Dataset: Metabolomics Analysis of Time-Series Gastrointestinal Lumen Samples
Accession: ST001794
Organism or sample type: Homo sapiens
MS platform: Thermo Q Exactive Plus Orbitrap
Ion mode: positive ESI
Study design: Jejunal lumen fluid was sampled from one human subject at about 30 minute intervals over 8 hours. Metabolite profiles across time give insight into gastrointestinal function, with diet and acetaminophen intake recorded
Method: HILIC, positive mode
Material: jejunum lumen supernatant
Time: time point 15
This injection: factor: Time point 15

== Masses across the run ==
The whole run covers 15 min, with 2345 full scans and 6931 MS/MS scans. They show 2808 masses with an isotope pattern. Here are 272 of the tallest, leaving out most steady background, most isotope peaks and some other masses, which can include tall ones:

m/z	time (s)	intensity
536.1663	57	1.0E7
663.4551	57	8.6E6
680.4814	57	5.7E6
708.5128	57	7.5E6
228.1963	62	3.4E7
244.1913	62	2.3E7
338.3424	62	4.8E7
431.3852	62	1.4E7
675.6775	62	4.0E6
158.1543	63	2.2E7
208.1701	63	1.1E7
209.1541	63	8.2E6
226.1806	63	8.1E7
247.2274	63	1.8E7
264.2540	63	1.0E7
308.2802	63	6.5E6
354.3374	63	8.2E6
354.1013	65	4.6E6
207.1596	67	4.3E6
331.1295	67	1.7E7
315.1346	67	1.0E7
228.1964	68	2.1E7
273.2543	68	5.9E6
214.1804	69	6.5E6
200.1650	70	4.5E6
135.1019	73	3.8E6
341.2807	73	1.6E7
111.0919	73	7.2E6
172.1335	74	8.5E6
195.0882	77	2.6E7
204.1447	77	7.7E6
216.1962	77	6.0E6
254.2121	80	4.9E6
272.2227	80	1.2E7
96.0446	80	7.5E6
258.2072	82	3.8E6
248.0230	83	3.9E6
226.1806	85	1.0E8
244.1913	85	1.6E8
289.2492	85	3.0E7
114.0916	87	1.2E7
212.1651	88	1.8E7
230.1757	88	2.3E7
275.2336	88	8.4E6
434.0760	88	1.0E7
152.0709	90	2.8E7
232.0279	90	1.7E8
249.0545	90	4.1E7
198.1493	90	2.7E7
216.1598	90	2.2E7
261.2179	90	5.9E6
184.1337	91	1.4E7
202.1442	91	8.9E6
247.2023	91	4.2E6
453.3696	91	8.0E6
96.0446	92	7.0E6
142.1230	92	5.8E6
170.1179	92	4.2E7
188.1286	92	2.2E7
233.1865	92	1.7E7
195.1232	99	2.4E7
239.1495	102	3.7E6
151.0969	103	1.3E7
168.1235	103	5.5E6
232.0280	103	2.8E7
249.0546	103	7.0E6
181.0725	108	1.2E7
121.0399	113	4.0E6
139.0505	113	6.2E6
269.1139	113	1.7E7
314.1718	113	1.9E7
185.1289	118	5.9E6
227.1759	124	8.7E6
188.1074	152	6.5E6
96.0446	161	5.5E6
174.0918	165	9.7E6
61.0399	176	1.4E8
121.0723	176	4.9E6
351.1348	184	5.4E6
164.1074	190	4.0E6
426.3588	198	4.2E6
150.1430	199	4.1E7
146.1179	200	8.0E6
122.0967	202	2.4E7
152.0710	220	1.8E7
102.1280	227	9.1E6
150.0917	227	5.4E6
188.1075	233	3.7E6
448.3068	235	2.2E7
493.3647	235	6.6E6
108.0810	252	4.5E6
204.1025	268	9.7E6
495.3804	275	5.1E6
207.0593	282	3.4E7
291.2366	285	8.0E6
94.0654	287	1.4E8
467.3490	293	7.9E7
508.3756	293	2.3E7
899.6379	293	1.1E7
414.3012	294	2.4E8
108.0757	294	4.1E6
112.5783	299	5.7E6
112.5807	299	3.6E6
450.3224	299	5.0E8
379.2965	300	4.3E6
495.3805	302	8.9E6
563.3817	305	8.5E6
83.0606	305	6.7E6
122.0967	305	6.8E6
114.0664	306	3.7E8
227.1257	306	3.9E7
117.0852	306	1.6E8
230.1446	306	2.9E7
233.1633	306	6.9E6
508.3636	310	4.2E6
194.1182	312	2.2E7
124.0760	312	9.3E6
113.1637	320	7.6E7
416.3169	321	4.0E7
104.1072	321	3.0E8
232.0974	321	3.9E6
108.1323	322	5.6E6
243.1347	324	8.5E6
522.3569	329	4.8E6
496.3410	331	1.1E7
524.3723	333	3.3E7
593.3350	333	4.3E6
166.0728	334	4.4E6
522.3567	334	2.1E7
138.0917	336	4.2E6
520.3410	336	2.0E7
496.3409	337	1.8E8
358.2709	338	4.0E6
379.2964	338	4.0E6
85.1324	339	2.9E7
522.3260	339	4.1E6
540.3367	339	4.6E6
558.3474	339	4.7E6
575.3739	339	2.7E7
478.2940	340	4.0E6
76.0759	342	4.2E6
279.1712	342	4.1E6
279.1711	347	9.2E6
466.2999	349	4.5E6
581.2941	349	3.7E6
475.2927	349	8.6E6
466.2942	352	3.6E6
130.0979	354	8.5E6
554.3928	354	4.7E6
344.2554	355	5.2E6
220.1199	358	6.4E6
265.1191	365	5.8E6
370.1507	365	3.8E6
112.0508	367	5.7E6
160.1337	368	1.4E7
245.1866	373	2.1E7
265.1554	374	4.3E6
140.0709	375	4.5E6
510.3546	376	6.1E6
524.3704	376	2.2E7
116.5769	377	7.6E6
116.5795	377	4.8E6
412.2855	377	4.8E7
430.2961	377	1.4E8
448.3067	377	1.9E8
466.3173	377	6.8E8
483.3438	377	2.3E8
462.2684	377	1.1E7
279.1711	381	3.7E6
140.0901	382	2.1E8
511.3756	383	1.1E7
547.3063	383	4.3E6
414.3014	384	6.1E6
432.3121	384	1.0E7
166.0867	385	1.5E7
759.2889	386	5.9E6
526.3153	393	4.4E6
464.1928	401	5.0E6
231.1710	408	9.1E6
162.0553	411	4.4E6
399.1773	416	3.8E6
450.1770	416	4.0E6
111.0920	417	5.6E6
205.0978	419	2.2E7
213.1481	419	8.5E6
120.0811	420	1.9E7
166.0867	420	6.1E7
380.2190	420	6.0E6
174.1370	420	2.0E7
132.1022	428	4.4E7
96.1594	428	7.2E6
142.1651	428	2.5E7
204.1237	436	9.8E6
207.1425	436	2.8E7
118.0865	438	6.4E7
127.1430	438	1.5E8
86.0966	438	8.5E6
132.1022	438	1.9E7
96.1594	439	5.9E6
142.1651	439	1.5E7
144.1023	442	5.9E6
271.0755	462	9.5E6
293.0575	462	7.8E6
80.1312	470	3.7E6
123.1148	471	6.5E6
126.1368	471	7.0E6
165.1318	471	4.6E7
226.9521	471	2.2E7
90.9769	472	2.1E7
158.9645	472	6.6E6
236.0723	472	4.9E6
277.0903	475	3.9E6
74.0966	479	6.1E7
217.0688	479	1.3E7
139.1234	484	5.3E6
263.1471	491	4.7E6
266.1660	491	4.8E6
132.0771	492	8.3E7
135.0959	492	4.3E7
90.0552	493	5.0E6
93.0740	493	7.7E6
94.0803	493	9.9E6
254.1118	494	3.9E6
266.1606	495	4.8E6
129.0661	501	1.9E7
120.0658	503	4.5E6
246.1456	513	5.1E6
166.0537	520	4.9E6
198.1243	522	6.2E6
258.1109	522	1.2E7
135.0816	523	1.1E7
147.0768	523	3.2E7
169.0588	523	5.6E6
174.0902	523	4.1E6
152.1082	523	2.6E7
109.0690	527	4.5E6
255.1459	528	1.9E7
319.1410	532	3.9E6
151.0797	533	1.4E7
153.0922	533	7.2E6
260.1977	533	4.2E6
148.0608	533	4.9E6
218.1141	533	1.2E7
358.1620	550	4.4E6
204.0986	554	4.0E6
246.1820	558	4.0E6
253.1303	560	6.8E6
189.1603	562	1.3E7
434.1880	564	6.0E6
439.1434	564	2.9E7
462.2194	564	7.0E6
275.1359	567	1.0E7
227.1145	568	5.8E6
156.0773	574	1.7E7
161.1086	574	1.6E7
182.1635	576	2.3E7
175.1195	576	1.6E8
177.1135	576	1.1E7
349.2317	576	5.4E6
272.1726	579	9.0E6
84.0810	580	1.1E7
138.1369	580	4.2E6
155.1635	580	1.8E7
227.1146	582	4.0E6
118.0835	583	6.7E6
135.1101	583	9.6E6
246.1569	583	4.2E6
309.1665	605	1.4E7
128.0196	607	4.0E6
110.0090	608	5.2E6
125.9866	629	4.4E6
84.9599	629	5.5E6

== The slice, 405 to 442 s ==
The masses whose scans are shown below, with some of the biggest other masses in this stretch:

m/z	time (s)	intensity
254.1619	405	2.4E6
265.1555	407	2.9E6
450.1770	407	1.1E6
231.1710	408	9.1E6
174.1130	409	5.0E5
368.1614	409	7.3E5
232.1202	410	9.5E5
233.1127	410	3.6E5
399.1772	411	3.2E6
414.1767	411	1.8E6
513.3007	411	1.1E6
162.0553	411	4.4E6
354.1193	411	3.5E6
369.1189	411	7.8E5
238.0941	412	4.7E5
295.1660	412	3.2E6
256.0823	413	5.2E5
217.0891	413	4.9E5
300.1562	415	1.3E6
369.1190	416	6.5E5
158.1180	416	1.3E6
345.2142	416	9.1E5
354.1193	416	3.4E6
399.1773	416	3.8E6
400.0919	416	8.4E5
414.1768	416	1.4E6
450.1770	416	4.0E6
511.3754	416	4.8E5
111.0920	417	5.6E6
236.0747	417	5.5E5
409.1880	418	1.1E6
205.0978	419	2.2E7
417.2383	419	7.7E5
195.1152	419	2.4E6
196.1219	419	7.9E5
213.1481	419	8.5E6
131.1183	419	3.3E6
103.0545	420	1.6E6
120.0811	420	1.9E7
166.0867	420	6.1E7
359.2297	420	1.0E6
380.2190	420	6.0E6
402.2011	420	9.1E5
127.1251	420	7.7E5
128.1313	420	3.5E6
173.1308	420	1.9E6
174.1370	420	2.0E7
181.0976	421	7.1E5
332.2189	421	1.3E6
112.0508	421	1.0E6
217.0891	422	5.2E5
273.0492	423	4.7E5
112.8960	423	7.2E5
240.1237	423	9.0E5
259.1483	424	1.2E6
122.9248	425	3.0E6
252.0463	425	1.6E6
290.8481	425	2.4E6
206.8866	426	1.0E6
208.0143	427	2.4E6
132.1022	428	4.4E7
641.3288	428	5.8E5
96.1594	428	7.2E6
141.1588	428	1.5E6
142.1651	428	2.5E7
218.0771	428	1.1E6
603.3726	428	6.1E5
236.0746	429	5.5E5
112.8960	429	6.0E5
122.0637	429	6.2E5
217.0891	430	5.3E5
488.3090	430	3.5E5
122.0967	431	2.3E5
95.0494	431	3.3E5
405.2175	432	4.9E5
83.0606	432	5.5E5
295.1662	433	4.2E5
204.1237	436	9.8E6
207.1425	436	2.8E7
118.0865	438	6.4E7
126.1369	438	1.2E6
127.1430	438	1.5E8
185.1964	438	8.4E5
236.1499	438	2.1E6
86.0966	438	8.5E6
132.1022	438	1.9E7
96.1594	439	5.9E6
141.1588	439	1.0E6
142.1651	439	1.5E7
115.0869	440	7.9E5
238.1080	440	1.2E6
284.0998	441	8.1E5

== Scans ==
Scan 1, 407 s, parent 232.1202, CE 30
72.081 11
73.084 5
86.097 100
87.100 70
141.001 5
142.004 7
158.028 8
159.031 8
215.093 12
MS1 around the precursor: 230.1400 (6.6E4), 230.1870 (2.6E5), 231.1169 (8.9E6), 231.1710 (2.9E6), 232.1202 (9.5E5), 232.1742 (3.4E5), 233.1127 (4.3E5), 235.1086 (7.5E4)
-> Neutral losses: NH3 to 215.093. Low-mass fragments fit 86.097 C5H12N+, 72.081 C4H10N+.

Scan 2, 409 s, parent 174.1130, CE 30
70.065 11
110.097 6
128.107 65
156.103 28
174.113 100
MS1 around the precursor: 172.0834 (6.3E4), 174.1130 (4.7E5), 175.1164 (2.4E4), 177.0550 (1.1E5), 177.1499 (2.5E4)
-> Likely formula C8H15NO3 ([M+H]+, ion C8H16NO3+). Class: Carboxylic acids and derivatives.
Peak assignments: 70.065: C4H8N+ | 110.097: C7H12N+ | 128.107: C7H14NO+ | 156.103: C8H14NO2+ | 174.113: C8H16NO3+ (precursor)

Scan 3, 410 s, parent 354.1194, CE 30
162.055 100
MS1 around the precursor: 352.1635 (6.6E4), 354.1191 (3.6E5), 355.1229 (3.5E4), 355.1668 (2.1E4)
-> Ion formula probably C16H20NO8+.
Chance of each structure for C16H19NO8 [M+H]+: Nc1ccc(C=CC(=O)OC2CC(O)(C(=O)O)CC(O)C2O)cc1O (0.07) | Nc1cc(C=CC(=O)OC2C(O)CC(O)(C(=O)O)CC2O)ccc1O (0.04) | Nc1cc(C=CC(=O)OC2CC(O)(C(=O)O)CC(O)C2O)ccc1O (0.04) | not listed (0.85)
Peak assignments: 162.055: C9H8NO2+

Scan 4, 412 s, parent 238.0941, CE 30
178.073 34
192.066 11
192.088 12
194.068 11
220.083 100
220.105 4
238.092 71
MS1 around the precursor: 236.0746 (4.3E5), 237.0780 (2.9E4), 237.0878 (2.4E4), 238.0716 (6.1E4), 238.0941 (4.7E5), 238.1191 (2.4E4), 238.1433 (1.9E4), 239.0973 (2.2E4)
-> C9H11N5O3, seen as [M+H]+. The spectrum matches Biopterin, CC(O)C(O)c1cnc2[nH]c(=N)nc(O)c2n1 (MSI level 2). Compound class: Organoheterocyclic compounds > Pteridines and derivatives.
Peak assignments: 178.073: C7H8N5O+ | 192.088: C8H10N5O+ | 194.068: C7H8N5O2+ | 220.083: C9H10N5O2+ | 238.092: C9H12N5O3+ (precursor)

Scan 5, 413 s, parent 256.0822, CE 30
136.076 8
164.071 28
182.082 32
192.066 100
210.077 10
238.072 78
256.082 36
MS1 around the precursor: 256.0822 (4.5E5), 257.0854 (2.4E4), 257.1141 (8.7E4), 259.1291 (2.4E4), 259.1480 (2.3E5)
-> Composition C11H14NO6+; not identified further. Class: Carboxylic acids and derivatives.
Peak assignments: 136.076: C8H10NO+ | 164.071: C9H10NO2+ | 182.082: C9H12NO3+ | 192.066: C10H10NO3+ | 210.077: C10H12NO4+ | 238.072: C11H12NO5+ | 256.082: C11H14NO6+ (precursor)

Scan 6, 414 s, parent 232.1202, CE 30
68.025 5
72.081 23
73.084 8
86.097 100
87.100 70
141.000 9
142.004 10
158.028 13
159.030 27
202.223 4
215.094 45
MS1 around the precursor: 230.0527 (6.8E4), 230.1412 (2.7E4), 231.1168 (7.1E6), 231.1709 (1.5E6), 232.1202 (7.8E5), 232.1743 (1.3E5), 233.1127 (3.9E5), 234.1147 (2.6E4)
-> Neutral losses: NH3 to 215.094. Low-mass fragments fit 86.097 C5H12N+, 72.081 C4H10N+.

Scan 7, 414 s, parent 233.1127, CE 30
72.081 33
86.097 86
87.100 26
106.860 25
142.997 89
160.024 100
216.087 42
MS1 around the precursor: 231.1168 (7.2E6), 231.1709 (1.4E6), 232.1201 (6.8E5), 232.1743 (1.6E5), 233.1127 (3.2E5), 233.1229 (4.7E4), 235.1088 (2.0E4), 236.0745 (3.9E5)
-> Neutral losses: NH3 to 216.087. Low-mass fragments fit 86.097 C5H12N+, 72.081 C4H10N+.

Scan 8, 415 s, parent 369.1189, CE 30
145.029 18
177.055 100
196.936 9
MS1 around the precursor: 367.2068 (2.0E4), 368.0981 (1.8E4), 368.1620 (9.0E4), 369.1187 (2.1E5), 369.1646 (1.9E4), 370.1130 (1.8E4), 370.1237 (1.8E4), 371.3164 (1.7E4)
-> Likely 3-O-Feruloylquinic acid, COc1cc(C=CC(=O)OC2CC(O)(C(=O)O)CC(O)C2O)ccc1O or a close isomer (C17H20O9, [M+H]+).
Chance of each structure for C17H20O9 [M+H]+: 3-O-Feruloylquinic acid, COc1cc(C=CC(=O)OC2CC(O)(C(=O)O)CC(O)C2O)ccc1O (0.21) | not listed (0.79)
Peak assignments: 145.029: C9H5O2+ | 177.055: C10H9O3+

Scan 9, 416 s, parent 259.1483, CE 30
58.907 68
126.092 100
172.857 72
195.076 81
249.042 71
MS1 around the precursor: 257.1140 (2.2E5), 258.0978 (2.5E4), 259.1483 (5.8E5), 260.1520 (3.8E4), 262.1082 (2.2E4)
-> Composition C12H23N2O2S+; not identified further. This scan alone may not settle the call. Much of the strong signal is not assigned to this ion.

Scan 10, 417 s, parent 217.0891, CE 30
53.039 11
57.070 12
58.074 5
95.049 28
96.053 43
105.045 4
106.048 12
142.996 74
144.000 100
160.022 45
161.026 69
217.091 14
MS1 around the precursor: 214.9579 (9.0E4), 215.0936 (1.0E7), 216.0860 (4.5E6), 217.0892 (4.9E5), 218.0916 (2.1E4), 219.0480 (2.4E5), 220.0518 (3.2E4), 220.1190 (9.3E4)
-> Probably not a sample metabolite as such: magnesium adduct ion, MgC4H16N3O4Na+.

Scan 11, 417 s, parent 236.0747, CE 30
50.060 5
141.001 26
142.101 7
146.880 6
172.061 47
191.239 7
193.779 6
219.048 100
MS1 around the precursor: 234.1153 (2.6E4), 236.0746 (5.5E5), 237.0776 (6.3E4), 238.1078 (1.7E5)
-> Ion formula probably C12H14NO2S+. This scan alone may not settle the call.
Peak assignments: 141.001: C6H5O2S+ | 219.048: C12H11O2S+

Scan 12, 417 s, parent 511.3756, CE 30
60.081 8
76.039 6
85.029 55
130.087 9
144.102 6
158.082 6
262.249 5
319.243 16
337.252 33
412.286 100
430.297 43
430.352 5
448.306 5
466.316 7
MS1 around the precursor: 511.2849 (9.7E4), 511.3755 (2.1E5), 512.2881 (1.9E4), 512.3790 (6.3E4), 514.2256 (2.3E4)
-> Likely formula C28H47NO6 ([M+NH4]+, ion C28H51N2O6+). This scan alone may not settle the call.
Chance of each structure for C28H47NO6 [M+NH4]+: CCOC(=O)CNC(=O)CCC(C)C1CCC2C3C(O)CC4CC(O)CCC4(C)C3CC(O)C12C (0.29) | not listed (0.71)
Peak assignments: 60.081: C3H10N+ | 76.039: C2H6NO2+ | 85.029: C4H5O2+ | 130.087: C6H12NO2+ | 144.102: C7H14NO2+ | 158.082: C7H12NO3+ | 412.286: C26H38NO3+ | 430.297: C26H40NO4+ | 430.352: C24H48NO5+ | 448.306: C26H42NO5+

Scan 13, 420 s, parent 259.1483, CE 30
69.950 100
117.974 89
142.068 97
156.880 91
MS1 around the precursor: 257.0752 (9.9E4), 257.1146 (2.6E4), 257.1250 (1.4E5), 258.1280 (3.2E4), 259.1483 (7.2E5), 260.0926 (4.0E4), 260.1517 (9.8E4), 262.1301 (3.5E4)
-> Composition C12H23N2O2S+; not identified further. This scan alone may not settle the call.

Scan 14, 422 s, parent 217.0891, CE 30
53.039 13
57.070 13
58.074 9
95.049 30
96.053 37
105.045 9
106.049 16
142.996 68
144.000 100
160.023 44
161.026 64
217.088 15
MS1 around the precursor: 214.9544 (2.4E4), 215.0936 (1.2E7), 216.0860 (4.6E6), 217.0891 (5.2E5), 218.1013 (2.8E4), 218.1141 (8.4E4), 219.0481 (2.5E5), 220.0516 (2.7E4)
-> Probably not a sample metabolite as such: magnesium adduct ion, MgC4H16N3O4Na+.

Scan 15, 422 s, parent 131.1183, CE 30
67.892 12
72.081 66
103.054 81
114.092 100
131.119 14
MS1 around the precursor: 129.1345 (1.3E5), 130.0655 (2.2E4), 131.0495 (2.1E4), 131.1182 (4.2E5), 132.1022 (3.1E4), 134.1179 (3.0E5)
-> Tentatively N-acetylputrescine, CC(=O)NCCCCN (C6H14N2O, [M+H]+).
Chance of each structure for C6H14N2O [M+H]+: N-acetylputrescine, CC(=O)NCCCCN (0.55) | not listed (0.45)
Peak assignments: 72.081: C4H10N+ | 114.092: C6H12NO+ | 131.119: C6H15N2O+ (precursor)

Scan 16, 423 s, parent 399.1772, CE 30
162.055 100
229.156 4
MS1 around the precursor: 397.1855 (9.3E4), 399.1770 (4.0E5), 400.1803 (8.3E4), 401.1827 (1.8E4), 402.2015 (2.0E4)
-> Tentative formulas, best first: C18H27N2O8+ 0.81. Under C18H27N2O8+: fragment formulas: 229.156 C11H21N2O3+, 162.055 C9H8NO2+.

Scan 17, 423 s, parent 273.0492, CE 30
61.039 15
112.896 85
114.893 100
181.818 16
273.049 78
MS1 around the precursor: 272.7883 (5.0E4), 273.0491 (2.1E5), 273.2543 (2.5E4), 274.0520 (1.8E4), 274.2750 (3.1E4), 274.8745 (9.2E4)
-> Likely inorganic or metal-containing ion.

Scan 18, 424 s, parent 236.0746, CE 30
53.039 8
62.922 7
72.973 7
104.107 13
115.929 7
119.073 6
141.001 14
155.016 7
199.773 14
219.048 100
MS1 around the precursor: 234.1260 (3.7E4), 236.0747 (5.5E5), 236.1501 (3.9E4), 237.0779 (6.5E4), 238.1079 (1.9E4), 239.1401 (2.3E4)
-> Ion formula probably C12H14NO2S+.
Peak assignments: 53.039: C4H5+ | 141.001: C6H5O2S+ | 155.016: C7H7O2S+ | 219.048: C12H11O2S+

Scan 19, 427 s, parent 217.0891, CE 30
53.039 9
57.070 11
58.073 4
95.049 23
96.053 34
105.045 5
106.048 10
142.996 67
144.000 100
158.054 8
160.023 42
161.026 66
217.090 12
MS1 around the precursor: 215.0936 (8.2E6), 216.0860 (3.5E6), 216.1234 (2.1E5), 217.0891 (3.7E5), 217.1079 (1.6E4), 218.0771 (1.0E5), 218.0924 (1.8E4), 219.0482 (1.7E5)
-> Probably not a sample metabolite as such: magnesium adduct ion, MgC4H16N3O4Na+.

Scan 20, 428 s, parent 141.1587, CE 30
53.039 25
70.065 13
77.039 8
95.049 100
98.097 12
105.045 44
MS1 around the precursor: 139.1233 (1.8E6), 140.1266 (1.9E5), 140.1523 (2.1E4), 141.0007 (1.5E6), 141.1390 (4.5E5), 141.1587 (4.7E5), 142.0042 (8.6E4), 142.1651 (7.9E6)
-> Unassigned. The spectrum may be mixed.

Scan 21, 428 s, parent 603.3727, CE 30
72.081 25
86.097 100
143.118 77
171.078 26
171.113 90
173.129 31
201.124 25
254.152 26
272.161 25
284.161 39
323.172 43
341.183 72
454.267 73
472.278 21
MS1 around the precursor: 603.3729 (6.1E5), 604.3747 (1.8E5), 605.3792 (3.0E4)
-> Likely formula C27H50N6O9 ([M+H]+, ion C27H51N6O9+). Class: Carboxylic acids and derivatives.
Peak assignments: 72.081: C4H10N+ | 86.097: C5H12N+ | 143.118: C7H15N2O+ | 171.078: C7H11N2O3+ | 171.113: C8H15N2O2+ | 173.129: C8H17N2O2+ | 201.124: C9H17N2O3+ | 272.161: C12H22N3O4+ | 284.161: C13H22N3O4+ | 341.183: C15H25N4O5+ | 454.267: C21H36N5O6+ | 472.278: C21H38N5O7+

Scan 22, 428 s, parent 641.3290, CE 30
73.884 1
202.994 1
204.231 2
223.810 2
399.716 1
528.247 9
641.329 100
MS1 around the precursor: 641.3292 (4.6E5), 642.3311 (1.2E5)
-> Elutes with scan 21, and the two masses fit one molecule, C27H50N6O9, as [M+H]+ there and [M+K]+ here. So this ion is probably C27H50KN6O9+.

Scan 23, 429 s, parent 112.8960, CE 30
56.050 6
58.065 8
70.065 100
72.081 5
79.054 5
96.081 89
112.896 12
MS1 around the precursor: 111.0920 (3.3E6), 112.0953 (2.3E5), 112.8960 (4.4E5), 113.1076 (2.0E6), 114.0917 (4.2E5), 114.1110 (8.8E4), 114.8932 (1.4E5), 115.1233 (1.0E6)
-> No confident match or formula. The spectrum may be mixed.

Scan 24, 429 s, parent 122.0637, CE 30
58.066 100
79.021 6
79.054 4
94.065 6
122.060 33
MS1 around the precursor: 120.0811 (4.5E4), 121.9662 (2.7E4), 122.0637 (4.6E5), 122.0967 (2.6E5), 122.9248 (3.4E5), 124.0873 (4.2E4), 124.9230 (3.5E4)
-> Likely formula C4H11NOS ([M+H]+, ion C4H12NOS+).
Peak assignments: 58.066: C3H8N+ | 79.021: C2H7OS+

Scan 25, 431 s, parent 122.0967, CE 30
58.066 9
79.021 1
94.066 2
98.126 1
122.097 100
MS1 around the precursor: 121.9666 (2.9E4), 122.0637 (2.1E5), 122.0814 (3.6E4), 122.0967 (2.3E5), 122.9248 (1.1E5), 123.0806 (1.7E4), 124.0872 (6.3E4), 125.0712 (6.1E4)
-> Likely formula C8H11N ([M+H]+, ion C8H12N+). The spectrum may be mixed.
Chance of each structure for C8H11N [M+H]+: N-[(1Z)-penta-1,3,4-trienyl]propan-1-imine, C=C=CC=CN=CCC (0.07) | 1,2-dimethyl-4-methylidenepyridine, C=C1C=CN(C)C(C)=C1 (0.06) | C=C1C=CN2CCCC12 (in silico) (0.05) | N-ethylaniline, CCNc1ccccc1 (0.05) | not listed (0.77)
Peak assignments: 58.066: C3H8N+ | 94.066: C6H8N+ | 122.097: C8H12N+ (precursor)

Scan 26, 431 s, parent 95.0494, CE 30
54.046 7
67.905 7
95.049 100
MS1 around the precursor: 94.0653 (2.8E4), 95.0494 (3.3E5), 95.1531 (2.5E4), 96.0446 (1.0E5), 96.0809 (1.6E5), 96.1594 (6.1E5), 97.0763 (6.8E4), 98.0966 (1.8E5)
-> Composition C6H7O+; not identified further. This scan alone may not settle the call.

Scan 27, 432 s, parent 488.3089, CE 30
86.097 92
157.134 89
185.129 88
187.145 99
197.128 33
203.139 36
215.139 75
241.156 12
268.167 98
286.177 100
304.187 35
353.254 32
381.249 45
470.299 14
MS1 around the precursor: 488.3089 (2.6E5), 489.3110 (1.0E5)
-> Likely formula C22H41N5O7 ([M+H]+, ion C22H42N5O7+). Class: Carboxylic acids and derivatives.
Chance of each structure for C22H41N5O7 [M+H]+: CC(C)CC(NC(=O)C(C)N)C(=O)NC(C(=O)NC(CC(C)C)C(=O)NC(C)C(=O)O)C(C)O (in silico) (0.12) | not listed (0.88)
Peak assignments: 86.097: C5H12N+ | 157.134: C8H17N2O+ | 185.129: C9H17N2O2+ | 187.145: C9H19N2O2+ | 197.128: C10H17N2O2+ | 203.139: C9H19N2O3+ | 215.139: C10H19N2O3+ | 241.156: C12H21N2O3+ | 268.167: C13H22N3O3+ | 286.177: C13H24N3O4+ | 304.187: C13H26N3O5+ | 353.254: C17H37O7+ | 470.299: C22H40N5O6+

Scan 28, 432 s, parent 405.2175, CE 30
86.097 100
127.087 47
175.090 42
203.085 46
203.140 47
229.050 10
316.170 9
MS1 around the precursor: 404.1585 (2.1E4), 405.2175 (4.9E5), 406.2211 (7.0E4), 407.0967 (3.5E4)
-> Likely formula C17H32N4O5S ([M+H]+, ion C17H33N4O5S+). Class: Polypeptides.
Peak assignments: 86.097: C5H12N+ | 127.087: C6H11N2O+ | 175.090: C7H15N2OS+ | 203.140: C9H19N2O3+ | 316.170: C14H26N3O3S+

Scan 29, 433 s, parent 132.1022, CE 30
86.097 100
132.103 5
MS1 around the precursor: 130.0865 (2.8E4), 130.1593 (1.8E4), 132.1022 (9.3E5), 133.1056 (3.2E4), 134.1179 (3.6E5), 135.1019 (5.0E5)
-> Likely formula C6H13NO2 ([M+H]+, ion C6H14NO2+). Class: Carboxylic acids and derivatives. This scan alone may not settle the call.
Chance of each structure for C6H13NO2 [M+H]+: Leucine, CC(C)CC(N)C(=O)O (0.25) | Isoleucine, CCC(C)C(N)C(=O)O (0.04) | not listed (0.71)
Peak assignments: 86.097: C5H12N+ | 132.103: C6H14NO2+ (precursor)

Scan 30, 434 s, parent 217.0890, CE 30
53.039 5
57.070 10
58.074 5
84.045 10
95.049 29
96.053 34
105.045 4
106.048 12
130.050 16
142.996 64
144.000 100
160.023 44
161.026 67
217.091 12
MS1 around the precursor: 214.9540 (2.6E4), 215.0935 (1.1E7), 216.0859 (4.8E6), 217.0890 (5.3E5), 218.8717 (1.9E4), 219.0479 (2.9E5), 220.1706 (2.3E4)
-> Probably not a sample metabolite as such: magnesium adduct ion, MgC4H16N3O4Na+.

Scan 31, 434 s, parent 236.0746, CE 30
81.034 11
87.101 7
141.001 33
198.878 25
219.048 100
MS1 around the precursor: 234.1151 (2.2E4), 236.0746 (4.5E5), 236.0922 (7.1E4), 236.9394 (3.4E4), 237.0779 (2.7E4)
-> Likely Diphenylsulfone, O=S(=O)(c1ccccc1)c1ccccc1 (C12H10O2S, [M+NH4]+). Class: Benzene and substituted derivatives. This scan alone may not settle the call.
Chance of each structure for C12H10O2S [M+NH4]+: Diphenylsulfone, O=S(=O)(c1ccccc1)c1ccccc1 (0.89) | not listed (0.11)
Peak assignments: 81.034: C5H5O+ | 141.001: C6H5O2S+ (*S(=O)(=O)c1ccccc1) | 219.048: C12H11O2S+

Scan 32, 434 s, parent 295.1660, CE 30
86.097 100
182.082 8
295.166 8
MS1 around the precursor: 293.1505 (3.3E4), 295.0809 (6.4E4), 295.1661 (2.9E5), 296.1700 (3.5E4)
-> Tentatively H-Leu-Tyr-OH, CC(C)CC(N)C(=O)NC(Cc1ccc(O)cc1)C(=O)O or a related isomer (C15H22N2O4, [M+H]+). Class: Carboxylic acids and derivatives.
Peak assignments: 86.097: C5H12N+ | 182.082: C9H12NO3+ | 295.166: C15H23N2O4+ (precursor)

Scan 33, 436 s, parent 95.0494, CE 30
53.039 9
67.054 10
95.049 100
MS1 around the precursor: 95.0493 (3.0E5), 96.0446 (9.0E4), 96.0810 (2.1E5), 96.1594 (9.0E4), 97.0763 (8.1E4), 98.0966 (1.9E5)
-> Tentatively Phenol, Oc1ccccc1 (C6H6O, [M+H]+).
Chance of each structure for C6H6O [M+H]+: Phenol, Oc1ccccc1 (0.70) | bicyclo[2.2.0]hex-5-en-2-one, O=C1CC2C=CC12 (0.04) | not listed (0.26)
Peak assignments: 53.039: C4H5+ | 67.054: C5H7+ | 95.049: C6H7O+ (precursor)

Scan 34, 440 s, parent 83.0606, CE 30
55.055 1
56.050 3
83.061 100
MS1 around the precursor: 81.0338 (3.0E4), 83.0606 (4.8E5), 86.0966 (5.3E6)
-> Likely formula C4H6N2 ([M+H]+, ion C4H7N2+). This scan alone may not settle the call.
Chance of each structure for C4H6N2 [M+H]+: Fomepizole, Cc1cn[nH]c1 (0.31) | 4-methylimidazole, Cc1cnc[nH]1 (0.05) | N-methylpyrazole, Cn1cccn1 (0.03) | 5-methyl-1H-pyrazole, Cc1ccn[nH]1 (0.03) | 1-Methylimidazole, Cn1ccnc1 (0.03) | not listed (0.55)
Peak assignments: 56.050: C3H6N+ | 83.061: C4H7N2+ (precursor)

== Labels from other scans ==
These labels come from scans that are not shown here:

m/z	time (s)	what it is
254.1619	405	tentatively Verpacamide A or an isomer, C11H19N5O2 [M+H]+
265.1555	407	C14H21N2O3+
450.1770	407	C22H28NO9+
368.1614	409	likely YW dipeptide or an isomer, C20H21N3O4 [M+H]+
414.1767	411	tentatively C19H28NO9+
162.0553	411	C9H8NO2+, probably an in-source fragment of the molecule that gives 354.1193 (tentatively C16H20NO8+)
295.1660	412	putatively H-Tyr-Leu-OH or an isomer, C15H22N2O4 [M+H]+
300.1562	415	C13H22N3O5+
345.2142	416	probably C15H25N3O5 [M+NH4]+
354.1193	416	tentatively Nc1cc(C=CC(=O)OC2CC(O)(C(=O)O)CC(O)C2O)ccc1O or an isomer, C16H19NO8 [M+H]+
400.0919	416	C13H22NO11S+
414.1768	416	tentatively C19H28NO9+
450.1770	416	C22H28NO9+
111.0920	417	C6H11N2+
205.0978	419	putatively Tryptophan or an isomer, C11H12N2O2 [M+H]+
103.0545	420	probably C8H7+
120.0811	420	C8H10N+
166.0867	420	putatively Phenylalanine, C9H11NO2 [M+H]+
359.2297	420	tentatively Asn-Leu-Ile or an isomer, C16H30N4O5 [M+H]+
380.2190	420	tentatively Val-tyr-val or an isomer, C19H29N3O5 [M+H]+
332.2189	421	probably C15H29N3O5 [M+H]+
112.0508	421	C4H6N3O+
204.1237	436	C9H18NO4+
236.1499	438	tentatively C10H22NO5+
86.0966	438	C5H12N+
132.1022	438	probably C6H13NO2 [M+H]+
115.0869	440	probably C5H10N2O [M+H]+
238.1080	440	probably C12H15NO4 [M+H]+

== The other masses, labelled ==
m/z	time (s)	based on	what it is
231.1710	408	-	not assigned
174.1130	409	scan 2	probably C8H15NO3 [M+H]+
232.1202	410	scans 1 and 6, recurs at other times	not assigned (perhaps background, or a peak's tail)
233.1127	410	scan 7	not assigned
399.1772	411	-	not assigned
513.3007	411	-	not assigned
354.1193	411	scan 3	tentatively C16H20NO8+
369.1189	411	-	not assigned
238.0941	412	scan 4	putatively Biopterin, C9H11N5O3 [M+H]+
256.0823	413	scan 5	C11H14NO6+
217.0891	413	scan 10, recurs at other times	probably a magnesium adduct ion (perhaps background, or a peak's tail)
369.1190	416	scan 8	likely 3-O-Feruloylquinic acid or an isomer, C17H20O9 [M+H]+
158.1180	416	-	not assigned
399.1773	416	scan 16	not assigned
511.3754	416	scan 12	probably C28H47NO6 [M+NH4]+
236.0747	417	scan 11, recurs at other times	tentatively C12H14NO2S+ (perhaps background, or a peak's tail)
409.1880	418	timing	probably [2M+H]+ of the molecule that gives 205.0978 (putatively Tryptophan or an isomer)
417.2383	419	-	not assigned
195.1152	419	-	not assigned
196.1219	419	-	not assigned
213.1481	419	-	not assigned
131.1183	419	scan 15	tentatively N-acetylputrescine, C6H14N2O [M+H]+
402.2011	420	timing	probably [M+Na]+ of the molecule that gives 380.2190 (tentatively Val-tyr-val or an isomer)
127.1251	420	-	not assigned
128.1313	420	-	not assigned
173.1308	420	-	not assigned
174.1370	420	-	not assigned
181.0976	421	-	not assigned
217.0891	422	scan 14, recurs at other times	probably a magnesium adduct ion (perhaps background, or a peak's tail)
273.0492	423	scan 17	probably an inorganic or metal-containing ion
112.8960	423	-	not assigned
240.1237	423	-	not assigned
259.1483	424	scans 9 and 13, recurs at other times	probably C12H23N2O2S+ (the spectrum may be mixed) (perhaps background, or a peak's tail)
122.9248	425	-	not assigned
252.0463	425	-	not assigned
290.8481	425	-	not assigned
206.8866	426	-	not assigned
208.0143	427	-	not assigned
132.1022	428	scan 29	probably C6H13NO2 [M+H]+
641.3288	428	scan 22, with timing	probably [M+K]+ of the molecule that gives 603.3726 (C27H50N6O9)
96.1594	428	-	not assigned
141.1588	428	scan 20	not assigned
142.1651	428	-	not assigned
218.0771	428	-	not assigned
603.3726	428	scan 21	probably C27H50N6O9 [M+H]+
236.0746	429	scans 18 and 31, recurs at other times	likely Diphenylsulfone, C12H10O2S [M+NH4]+, usually a lab contaminant (perhaps background, or a peak's tail)
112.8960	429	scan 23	not assigned
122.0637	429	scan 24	probably C4H11NOS [M+H]+
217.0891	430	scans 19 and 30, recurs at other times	probably a magnesium adduct ion (perhaps background, or a peak's tail)
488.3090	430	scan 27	probably C22H41N5O7 [M+H]+
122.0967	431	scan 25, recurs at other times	probably C8H11N [M+H]+ (the spectrum may be mixed) (perhaps background, or a peak's tail)
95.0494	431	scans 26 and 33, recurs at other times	tentatively Phenol, C6H6O [M+H]+ (perhaps background, or a peak's tail)
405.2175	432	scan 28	probably C17H32N4O5S [M+H]+
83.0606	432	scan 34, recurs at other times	probably C4H6N2 [M+H]+ (perhaps background, or a peak's tail)
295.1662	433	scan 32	tentatively H-Leu-Tyr-OH or an isomer, C15H22N2O4 [M+H]+
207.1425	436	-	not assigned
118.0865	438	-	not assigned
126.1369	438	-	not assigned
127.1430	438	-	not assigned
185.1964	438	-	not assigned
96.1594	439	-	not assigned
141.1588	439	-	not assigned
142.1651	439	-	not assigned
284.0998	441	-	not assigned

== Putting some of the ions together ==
- At 419 s, 2 masses probably come from one molecule, putatively Tryptophan or an isomer (C11H12N2O2): 205.0978 [M+H]+ and 409.1880 [2M+H]+.
- At 420 s, 2 masses probably come from one molecule, tentatively Val-tyr-val or an isomer (C19H29N3O5): 380.2190 [M+H]+ and 402.2011 [M+Na]+.
- At 428 s, 2 masses probably come from one molecule, C27H50N6O9: 603.3726 [M+H]+ and 641.3288 [M+K]+.